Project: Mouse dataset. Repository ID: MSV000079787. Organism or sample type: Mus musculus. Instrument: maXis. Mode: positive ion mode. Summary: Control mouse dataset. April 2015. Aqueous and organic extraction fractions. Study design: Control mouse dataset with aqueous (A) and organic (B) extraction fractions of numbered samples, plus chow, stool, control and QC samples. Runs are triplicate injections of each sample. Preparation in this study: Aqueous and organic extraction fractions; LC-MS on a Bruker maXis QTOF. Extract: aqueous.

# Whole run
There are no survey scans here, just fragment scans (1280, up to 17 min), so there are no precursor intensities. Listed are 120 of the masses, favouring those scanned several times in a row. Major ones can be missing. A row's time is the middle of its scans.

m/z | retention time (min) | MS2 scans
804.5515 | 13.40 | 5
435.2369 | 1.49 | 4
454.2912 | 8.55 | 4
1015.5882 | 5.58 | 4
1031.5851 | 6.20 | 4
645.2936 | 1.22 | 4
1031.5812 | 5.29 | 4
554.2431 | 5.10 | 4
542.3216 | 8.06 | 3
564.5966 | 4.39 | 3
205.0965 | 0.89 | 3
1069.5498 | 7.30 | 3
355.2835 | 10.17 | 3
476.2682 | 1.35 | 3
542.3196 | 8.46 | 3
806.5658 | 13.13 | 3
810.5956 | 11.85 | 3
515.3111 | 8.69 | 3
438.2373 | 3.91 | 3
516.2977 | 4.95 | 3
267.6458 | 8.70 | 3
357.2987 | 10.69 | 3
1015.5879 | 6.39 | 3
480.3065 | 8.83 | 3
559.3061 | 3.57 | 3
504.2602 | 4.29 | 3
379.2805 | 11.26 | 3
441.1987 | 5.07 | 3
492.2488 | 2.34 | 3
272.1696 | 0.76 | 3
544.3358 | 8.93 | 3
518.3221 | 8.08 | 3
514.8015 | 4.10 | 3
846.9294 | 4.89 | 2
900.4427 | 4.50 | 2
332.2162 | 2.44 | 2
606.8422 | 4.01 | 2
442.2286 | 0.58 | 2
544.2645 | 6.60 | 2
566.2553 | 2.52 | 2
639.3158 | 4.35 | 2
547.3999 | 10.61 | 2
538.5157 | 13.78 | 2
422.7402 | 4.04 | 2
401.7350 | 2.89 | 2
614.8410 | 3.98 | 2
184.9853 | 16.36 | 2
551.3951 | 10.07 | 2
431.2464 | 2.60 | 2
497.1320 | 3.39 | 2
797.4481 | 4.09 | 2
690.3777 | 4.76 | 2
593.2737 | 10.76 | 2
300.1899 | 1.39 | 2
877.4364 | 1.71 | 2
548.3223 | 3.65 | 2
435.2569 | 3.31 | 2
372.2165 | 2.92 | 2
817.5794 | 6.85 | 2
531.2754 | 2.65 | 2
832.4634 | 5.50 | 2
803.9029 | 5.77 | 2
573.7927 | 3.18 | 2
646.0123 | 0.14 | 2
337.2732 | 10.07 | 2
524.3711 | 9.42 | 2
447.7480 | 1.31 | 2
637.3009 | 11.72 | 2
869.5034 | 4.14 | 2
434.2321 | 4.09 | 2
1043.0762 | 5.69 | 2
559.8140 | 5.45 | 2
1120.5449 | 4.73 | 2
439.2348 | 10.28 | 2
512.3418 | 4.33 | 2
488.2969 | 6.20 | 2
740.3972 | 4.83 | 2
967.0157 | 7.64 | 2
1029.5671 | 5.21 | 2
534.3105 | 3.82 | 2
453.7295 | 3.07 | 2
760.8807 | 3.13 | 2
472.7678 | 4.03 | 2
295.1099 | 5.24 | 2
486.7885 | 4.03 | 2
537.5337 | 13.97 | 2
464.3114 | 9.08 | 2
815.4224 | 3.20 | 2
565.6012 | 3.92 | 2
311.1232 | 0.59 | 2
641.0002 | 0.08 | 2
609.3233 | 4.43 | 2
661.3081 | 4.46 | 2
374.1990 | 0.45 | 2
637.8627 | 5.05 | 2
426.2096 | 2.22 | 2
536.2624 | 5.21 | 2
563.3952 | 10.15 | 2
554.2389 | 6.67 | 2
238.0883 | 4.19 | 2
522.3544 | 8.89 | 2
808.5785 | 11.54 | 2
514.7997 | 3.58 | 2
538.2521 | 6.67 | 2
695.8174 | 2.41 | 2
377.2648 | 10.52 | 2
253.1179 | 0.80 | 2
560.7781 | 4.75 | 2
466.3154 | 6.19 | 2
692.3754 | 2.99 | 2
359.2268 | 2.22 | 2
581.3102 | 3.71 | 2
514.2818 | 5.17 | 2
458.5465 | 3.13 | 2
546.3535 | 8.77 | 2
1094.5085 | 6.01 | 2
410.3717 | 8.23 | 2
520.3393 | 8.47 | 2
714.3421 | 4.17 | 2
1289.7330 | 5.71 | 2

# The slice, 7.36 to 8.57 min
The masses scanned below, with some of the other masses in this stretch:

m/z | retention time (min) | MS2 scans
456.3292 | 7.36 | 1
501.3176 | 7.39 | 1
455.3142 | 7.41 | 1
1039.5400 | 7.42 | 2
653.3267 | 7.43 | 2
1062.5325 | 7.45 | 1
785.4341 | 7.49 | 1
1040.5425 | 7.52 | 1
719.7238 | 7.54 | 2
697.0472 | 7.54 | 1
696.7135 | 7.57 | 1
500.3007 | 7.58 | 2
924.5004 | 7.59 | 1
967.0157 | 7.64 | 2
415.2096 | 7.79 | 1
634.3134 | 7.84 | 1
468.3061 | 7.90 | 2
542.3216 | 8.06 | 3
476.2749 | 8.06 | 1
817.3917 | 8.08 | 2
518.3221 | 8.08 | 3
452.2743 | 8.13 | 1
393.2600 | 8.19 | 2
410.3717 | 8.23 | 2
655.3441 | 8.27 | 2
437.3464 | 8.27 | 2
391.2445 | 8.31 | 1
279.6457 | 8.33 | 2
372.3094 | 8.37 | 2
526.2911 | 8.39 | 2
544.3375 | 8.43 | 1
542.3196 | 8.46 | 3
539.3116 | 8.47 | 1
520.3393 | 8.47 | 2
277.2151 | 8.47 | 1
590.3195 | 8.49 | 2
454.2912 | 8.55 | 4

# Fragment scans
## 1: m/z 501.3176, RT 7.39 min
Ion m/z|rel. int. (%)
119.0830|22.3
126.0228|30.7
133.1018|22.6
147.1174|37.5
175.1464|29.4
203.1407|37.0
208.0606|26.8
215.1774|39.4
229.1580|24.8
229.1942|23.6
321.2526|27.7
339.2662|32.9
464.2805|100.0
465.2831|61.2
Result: Best ion formula, uncertain: C28H46NaO6+.

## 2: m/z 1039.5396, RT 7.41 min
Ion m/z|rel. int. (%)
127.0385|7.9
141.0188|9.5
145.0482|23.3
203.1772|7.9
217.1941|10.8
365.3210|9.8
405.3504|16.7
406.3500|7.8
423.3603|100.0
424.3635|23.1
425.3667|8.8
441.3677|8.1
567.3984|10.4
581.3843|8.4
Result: [M+H]+ of C53H82O20; probably 3-Rha(1-2)Ara(1-2)GluA-22-DDMP Soyasaponenol B (NMR), CC1=C(O)C(=O)CC(OC2CC(C)(C)CC3C4=CCC5C6(C)CCC(OC7OC(C(=O)O)C(O)C(O)C7OC7OCC(O)C(O)C7OC7OC(C)C(O)C(O)C7O)C(C)(CO)C6CCC5(C)C4(C)CCC23C)O1 or a near isomer. This scan alone may not settle the call. Estimated probability 0.71.
Ranked candidates for C53H82O20 [M+H]+: 3-Rha(1-2)Ara(1-2)GluA-22-DDMP Soyasaponenol B (NMR), CC1=C(O)C(=O)CC(OC2CC(C)(C)CC3C4=CCC5C6(C)CCC(OC7OC(C(=O)O)C(O)C(O)C7OC7OCC(O)C(O)C7OC7OC(C)C(O)C(O)C7O)C(C)(CO)C6CCC5(C)C4(C)CCC23C)O1: 38% | other: 62%
Peaks: 127.0385 C6H7O3+ | 145.0482 C6H9O4+ | 217.1941 C16H25+ | 405.3504 C30H45+ | 423.3603 C30H47O+

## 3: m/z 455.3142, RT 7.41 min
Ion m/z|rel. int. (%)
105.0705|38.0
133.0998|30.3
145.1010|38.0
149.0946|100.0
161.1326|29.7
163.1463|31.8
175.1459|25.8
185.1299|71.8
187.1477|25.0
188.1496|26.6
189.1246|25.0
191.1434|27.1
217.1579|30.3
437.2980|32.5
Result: Ion formula C29H43O4+; adduct and structure open.

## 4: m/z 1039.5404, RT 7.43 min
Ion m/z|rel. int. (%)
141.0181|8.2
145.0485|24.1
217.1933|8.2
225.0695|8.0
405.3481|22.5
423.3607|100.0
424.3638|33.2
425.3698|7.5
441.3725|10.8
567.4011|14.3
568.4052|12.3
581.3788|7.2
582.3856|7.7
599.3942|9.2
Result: [M+H]+ of C53H82O20; probably 3-Rha(1-2)Ara(1-2)GluA-22-DDMP Soyasaponenol B (NMR), CC1=C(O)C(=O)CC(OC2CC(C)(C)CC3C4=CCC5C6(C)CCC(OC7OC(C(=O)O)C(O)C(O)C7OC7OCC(O)C(O)C7OC7OC(C)C(O)C(O)C7O)C(C)(CO)C6CCC5(C)C4(C)CCC23C)O1 or a near isomer. Estimated probability 0.78.
Peaks: 141.0181 C6H5O4+ | 145.0485 C6H9O4+ | 217.1933 C16H25+ | 423.3607 C30H47O+ | 581.3788 C36H53O6+

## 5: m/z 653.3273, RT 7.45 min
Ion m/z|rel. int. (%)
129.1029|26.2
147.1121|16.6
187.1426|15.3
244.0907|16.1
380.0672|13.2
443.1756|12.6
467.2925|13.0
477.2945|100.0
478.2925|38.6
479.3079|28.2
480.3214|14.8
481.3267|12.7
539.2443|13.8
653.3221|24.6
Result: Losses from the precursor: C6H8O6 to 477.2945. Fragments with one fitting formula: 147.1121 C6H15N2O2+. Formula: undetermined. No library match.

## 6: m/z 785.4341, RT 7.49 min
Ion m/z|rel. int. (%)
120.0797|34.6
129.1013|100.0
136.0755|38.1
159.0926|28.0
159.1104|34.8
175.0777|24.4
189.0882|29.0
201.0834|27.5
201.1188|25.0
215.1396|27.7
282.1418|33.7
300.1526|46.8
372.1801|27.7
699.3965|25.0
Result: Fragments with one fitting formula: 136.0755 C8H10NO+. Possible markers: 136.0755 (tyrosine immonium). Formula: undetermined. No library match.

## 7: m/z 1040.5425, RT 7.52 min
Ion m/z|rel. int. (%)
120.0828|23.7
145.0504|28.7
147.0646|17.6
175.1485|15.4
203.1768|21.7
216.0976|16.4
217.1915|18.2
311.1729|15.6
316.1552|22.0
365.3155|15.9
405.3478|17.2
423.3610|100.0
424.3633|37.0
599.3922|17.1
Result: Fragments with one fitting formula: 147.0646 C6H11O4+, 145.0504 C7H5N4+. Formula: undetermined. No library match.

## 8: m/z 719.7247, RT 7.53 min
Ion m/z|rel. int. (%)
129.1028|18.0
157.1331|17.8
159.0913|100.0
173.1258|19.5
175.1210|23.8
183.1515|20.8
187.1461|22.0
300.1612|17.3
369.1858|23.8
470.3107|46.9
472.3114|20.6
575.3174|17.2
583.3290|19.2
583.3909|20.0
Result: Fragments with one fitting formula: 159.0913 C10H11N2+, 157.1331 C8H17N2O+. Possible markers: 159.0913 (tryptophan immonium). Formula: undetermined. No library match.

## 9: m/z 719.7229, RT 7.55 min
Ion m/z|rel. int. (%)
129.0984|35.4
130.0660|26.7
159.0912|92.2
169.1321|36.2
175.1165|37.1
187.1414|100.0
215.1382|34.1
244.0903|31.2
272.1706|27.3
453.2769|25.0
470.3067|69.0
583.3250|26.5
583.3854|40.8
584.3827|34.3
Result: Fragments with one fitting formula: 159.0912 C10H11N2+. Possible markers: 159.0912 (tryptophan immonium). Formula: undetermined. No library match.

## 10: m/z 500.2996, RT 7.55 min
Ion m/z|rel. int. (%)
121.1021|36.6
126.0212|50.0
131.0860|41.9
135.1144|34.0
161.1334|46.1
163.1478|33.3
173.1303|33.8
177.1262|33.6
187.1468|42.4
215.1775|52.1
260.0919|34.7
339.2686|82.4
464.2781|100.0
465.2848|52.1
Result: Losses from the precursor: 2 H2O to 464.2781. Fragments with one fitting formula: 163.1478 C12H19+. Formula: undetermined. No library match.

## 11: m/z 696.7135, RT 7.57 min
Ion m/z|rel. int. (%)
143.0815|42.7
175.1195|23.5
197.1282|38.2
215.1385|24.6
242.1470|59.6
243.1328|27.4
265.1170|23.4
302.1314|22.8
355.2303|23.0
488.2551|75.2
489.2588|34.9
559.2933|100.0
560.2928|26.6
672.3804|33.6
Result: Fragments with one fitting formula: 143.0815 C6H11N2O2+. Formula: undetermined. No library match.

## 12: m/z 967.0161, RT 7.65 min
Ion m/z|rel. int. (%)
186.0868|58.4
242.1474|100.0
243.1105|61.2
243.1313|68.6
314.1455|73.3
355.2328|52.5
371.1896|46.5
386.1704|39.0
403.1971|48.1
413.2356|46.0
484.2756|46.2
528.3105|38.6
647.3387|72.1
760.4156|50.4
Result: Formula: undetermined. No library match.

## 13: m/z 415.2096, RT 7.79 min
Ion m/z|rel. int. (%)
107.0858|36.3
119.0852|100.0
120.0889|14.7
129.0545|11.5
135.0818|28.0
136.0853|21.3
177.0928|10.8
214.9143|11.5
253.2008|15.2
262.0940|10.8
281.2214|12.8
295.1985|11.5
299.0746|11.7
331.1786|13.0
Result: Ion formula C24H31O6+; adduct and structure open. This scan alone may not settle the call.

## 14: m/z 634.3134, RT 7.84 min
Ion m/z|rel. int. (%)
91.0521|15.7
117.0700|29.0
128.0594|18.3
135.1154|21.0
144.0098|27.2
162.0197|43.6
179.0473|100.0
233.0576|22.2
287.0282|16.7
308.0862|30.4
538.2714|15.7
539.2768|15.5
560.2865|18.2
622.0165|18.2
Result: Best ion formula, uncertain: C32H48N3O8S+. Estimated probability 0.52. Likely class: Carboxylic acids and derivatives.
Peaks: 117.0700 C9H9+ | 135.1154 C10H15+ | 144.0098 C5H6NO2S+ | 179.0473 C5H11N2O3S+ | 233.0576 C8H13N2O4S+ | 287.0282 C13H7N2O6+ | 308.0862 C13H14N3O6+ | 538.2714 C30H40N3O4S+ | 539.2768 C27H43N2O7S+

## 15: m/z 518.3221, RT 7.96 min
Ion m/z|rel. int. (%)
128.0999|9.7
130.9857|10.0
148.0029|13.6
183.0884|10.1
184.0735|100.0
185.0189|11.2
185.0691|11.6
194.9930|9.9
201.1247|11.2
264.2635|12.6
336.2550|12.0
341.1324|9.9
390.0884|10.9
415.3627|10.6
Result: Best ion formula, uncertain: C26H49NO7P+. This scan alone may not settle the call.

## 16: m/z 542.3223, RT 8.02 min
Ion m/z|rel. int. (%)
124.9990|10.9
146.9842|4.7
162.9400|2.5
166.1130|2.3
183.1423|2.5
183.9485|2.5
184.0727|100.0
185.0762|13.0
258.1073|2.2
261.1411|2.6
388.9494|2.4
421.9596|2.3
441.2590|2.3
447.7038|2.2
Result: Ion formula C28H49NO7P+; adduct and structure open. Estimated probability 0.97. Likely class: Glycerophospholipids. This scan alone may not settle the call.
Peaks: 124.9990 C2H6O4P+ | 146.9842 C4H4O4P+ | 184.0727 C5H15NO4P+

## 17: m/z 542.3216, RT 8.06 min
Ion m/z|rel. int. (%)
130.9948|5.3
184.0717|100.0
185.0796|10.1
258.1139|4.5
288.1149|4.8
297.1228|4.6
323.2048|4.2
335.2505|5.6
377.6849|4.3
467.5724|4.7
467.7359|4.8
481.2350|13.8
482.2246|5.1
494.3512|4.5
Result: Ion C28H49NO7P+, likely [M+H]+ of C28H48NO7P; structure open. Estimated probability 0.76.
Peaks: 184.0717 C5H15NO4P+ | 185.0796 C9H13O4+ | 297.1228 C15H22O4P+

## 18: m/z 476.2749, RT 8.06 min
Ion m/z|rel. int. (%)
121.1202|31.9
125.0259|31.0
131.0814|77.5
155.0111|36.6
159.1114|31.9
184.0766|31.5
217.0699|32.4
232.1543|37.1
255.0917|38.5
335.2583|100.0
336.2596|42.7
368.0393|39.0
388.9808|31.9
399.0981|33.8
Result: Best ion formula, uncertain: C23H43NO7P+. This scan alone may not settle the call.

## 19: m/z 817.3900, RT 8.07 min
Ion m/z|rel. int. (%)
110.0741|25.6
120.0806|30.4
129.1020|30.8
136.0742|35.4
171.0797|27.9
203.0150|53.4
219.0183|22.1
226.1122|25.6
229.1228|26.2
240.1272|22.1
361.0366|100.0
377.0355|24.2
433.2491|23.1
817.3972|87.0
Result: Formula: undetermined. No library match.

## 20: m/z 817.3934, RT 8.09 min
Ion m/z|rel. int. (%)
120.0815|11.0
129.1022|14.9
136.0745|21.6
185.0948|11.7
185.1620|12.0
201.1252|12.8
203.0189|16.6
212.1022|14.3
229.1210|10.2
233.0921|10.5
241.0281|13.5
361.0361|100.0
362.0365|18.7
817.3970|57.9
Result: Formula: undetermined. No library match.

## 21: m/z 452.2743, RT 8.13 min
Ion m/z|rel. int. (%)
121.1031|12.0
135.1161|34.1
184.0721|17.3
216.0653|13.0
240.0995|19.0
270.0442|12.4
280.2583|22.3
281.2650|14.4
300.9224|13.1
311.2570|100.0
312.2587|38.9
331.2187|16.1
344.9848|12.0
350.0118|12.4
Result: Best ion formula, uncertain: C21H43NO7P+.

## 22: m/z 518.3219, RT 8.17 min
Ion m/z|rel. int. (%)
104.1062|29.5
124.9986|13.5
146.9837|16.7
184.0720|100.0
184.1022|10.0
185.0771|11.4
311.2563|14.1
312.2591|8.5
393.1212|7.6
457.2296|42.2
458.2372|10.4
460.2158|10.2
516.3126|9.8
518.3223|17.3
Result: Ion C26H49NO7P+, likely [M+H]+ of C26H48NO7P; structure open. Estimated probability 0.77.
Peaks: 104.1062 C5H14NO+ | 124.9986 C2H6O4P+ | 146.9837 C4H4O4P+ | 184.0720 C5H15NO4P+ | 311.2563 C19H35O3+ | 518.3223 C26H49NO7P+ precursor

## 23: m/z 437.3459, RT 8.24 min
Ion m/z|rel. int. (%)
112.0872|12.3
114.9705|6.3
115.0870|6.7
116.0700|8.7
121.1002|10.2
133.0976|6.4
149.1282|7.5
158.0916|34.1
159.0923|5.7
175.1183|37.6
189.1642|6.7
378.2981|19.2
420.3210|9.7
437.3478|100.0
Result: Ion C24H45N4O3+, likely [M+H]+ of C24H44N4O3; structure open. Estimated probability 0.92.
Peaks: 112.0872 C5H10N3+ | 115.0870 C5H11N2O+ | 116.0700 C5H10NO2+ | 121.1002 C9H13+ | 149.1282 C6H17N2O2+ | 158.0916 C6H12N3O2+ | 175.1183 C6H15N4O2+ | 378.2981 C23H40NO3+ | 420.3210 C24H42N3O3+ | 437.3478 C24H45N4O3+ precursor

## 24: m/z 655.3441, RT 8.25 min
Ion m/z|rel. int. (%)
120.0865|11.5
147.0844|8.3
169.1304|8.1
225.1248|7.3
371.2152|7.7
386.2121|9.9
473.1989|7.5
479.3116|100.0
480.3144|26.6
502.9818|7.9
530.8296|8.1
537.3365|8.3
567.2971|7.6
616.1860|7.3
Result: Best ion formula, uncertain: C35H52NaO10+. Estimated probability 0.77.
Peaks: 225.1248 C14H18NaO+ | 479.3116 C29H44NaO4+

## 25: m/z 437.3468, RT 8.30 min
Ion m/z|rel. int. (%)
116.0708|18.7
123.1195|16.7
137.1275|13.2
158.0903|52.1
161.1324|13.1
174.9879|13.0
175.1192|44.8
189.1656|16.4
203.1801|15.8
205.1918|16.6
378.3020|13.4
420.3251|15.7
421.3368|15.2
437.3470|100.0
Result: Best ion formula, uncertain: C24H45N4O3+.

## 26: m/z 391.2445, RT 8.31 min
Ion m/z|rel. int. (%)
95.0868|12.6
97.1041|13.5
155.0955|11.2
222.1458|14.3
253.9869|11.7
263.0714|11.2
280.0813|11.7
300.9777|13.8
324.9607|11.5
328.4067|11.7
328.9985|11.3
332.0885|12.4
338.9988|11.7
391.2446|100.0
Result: Best ion formula, uncertain: C21H36NaO5+. This scan alone may not settle the call. Some main peaks are unassigned, so the spectrum may be mixed.

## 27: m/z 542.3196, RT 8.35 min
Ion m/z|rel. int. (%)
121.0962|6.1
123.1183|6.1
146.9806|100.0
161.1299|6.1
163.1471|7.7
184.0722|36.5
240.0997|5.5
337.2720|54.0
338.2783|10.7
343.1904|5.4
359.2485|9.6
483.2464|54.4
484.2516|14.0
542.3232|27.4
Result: Ion C26H50NNaO7P+, likely [M+Na]+ of C26H50NO7P; structure open. Estimated probability 0.94. Likely class: Glycerophospholipids.
Peaks: 146.9806 C2H5NaO4P+ | 163.1471 C12H19+ | 337.2720 C21H37O3+ | 483.2464 C23H41NaO7P+ | 542.3232 C26H50NNaO7P+ precursor

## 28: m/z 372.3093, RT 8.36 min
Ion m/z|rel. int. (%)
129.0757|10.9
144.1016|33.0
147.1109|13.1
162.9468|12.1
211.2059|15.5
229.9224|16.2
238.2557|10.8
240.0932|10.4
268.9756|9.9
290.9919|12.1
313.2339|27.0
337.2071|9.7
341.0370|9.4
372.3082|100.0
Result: Best ion formula, uncertain: C21H42NO4+.

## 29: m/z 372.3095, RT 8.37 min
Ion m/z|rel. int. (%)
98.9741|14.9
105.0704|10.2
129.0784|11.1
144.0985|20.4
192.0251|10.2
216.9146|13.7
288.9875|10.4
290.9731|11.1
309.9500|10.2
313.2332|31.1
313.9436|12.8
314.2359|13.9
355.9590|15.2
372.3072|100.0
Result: Ion formula C21H42NO4+; adduct and structure open. This scan alone may not settle the call. Some main peaks are unassigned, so the spectrum may be mixed.

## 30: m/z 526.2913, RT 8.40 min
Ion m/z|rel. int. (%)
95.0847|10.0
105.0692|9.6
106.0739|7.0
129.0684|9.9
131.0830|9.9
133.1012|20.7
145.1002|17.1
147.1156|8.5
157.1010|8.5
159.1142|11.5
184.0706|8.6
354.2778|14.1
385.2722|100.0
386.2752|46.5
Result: Best ion formula, uncertain: C27H45NO7P+. Estimated probability 0.82.
Peaks: 95.0847 C7H11+ | 105.0692 C8H9+ | 129.0684 C10H9+ | 133.1012 C10H13+ | 145.1002 C11H13+ | 147.1156 C11H15+ | 157.1010 C12H13+ | 354.2778 C24H36NO+ | 385.2722 C25H37O3+

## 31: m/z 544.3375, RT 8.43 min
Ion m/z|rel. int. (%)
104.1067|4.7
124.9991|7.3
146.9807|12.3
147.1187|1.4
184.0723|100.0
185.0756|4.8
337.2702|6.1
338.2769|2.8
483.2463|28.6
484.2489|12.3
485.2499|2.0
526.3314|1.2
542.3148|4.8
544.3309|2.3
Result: Likely the lipid LPC 20:4 (C28H50NO7P, [M+H]+). Estimated probability 0.73.
Peaks: 104.1067 C5H14NO+ | 124.9991 C2H6O4P+ | 184.0723 C5H15NO4P+ | 544.3309 C28H51NO7P+ precursor

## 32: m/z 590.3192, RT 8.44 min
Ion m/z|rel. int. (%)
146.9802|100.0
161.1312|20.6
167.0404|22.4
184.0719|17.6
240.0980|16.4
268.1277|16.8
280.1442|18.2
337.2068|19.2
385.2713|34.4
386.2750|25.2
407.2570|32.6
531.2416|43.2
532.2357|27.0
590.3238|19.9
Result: Ion formula C30H50NNaO7P+; adduct and structure open. This scan alone may not settle the call.

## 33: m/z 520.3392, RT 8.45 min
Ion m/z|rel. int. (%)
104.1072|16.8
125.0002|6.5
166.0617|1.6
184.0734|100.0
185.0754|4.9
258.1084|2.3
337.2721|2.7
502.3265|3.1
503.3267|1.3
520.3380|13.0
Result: Comes out with scan 27, and together they fit one molecule, C26H50NO7P, as [M+Na]+ there and [M+H]+ here. lysophosphatidylcholine; LPC 18:2; C26H50NO7P; [M+H]+. Double-bond position and branching are not determined.
Peaks: 104.1072 C5H14NO+ | 125.0002 C2H6O4P+ | 184.0734 C5H15NO4P+ | 520.3380 C26H51NO7P+ precursor

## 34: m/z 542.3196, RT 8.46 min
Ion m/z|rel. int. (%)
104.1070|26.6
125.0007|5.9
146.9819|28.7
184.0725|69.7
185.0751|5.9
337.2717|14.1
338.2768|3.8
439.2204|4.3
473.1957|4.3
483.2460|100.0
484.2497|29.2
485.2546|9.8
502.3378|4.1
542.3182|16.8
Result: Elutes with scan 33, and the two masses fit one molecule, C26H50NO7P, as [M+H]+ there and [M+Na]+ here. Likely the lipid LPC 18:2 (C26H50NO7P, [M+Na]+). Estimated probability 0.79.
Peaks: 104.1070 C5H14NO+ | 146.9819 C2H5NaO4P+ | 337.2717 C21H37O3+ | 439.2204 C21H37NaO6P+ | 483.2460 C23H41NaO7P+ | 542.3182 C26H50NNaO7P+ precursor

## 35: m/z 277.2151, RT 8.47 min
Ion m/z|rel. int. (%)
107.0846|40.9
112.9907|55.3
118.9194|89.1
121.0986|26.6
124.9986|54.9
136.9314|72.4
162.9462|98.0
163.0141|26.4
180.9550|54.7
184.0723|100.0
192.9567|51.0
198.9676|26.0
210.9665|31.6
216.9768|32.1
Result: Fragments with one fitting formula: 107.0846 C8H11+. Formula: undetermined. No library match.

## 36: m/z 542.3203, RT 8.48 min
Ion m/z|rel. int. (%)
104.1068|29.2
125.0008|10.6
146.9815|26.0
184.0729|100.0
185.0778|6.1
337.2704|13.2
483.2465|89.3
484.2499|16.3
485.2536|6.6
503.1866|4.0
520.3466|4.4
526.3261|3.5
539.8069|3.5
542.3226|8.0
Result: Appears at about the same time as scan 33, and together they fit one molecule, C26H50NO7P, as [M+H]+ there and [M+Na]+ here. That would make the ion C26H50NNaO7P+.
Peaks: 104.1068 C5H14NO+ | 146.9815 C2H5NaO4P+ | 337.2704 C19H38NaO3+ | 483.2465 C23H41NaO7P+ | 542.3226 C26H50NNaO7P+ precursor

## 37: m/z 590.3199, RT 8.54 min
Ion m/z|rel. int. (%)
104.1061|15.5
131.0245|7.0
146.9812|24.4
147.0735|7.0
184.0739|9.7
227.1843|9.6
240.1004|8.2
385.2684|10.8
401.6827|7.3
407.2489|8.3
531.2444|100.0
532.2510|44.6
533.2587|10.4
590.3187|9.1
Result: A weak lead: LPC 22:6, C30H50NO7P, [M+Na]+. Estimated probability 0.56.
Peaks: 104.1061 C5H14NO+ | 146.9812 C2H5NaO4P+ | 240.1004 C15H14NO2+ | 531.2444 C27H41NaO7P+ | 590.3187 C30H50NNaO7P+ precursor

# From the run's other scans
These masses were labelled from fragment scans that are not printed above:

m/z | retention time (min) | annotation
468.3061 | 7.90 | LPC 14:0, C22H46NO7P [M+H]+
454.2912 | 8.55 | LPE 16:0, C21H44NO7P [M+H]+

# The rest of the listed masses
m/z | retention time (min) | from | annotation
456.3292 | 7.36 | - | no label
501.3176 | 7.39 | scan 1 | tentatively C28H46NaO6+
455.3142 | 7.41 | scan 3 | probably C29H43O4+
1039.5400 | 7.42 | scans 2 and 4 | likely 3-Rha(1-2)Ara(1-2)GluA-22-DDMP Soyasaponenol B (NMR) or an isomer, C53H82O20 [M+H]+
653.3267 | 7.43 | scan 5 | no label
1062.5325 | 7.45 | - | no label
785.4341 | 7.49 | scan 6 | no label
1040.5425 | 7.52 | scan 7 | no label
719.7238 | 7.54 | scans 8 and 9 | no label
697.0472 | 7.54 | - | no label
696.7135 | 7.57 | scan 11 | no label
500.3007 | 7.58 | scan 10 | no label
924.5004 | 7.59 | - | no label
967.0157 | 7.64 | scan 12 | no label
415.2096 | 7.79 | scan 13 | probably C24H31O6+
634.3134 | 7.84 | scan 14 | tentatively C32H48N3O8S+
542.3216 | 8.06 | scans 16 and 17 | probably C28H48NO7P [M+H]+
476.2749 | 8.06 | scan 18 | tentatively C23H43NO7P+
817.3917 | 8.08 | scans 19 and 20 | no label
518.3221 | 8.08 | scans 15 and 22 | probably C26H48NO7P [M+H]+
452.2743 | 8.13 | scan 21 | tentatively C21H43NO7P+
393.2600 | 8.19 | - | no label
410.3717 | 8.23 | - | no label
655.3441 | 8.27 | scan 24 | tentatively C35H52NaO10+
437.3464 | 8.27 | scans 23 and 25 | probably C24H44N4O3 [M+H]+
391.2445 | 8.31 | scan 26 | tentatively C21H36NaO5+ (the spectrum may be mixed)
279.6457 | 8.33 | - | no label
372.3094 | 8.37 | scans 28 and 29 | tentatively C21H42NO4+
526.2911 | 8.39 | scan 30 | tentatively C27H45NO7P+
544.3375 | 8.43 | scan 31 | likely LPC 20:4, C28H50NO7P [M+H]+
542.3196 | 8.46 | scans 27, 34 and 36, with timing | probably [M+Na]+ of the molecule that gives 520.3393 (LPC 18:2)
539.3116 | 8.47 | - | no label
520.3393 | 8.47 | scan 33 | LPC 18:2, C26H50NO7P [M+H]+
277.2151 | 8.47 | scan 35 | no label
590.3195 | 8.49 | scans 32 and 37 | tentatively LPC 22:6, C30H50NO7P [M+Na]+

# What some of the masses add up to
- At 8.47 min, 2 masses probably come from one molecule, LPC 18:2 (C26H50NO7P): 520.3393 [M+H]+ and 542.3196 [M+Na]+.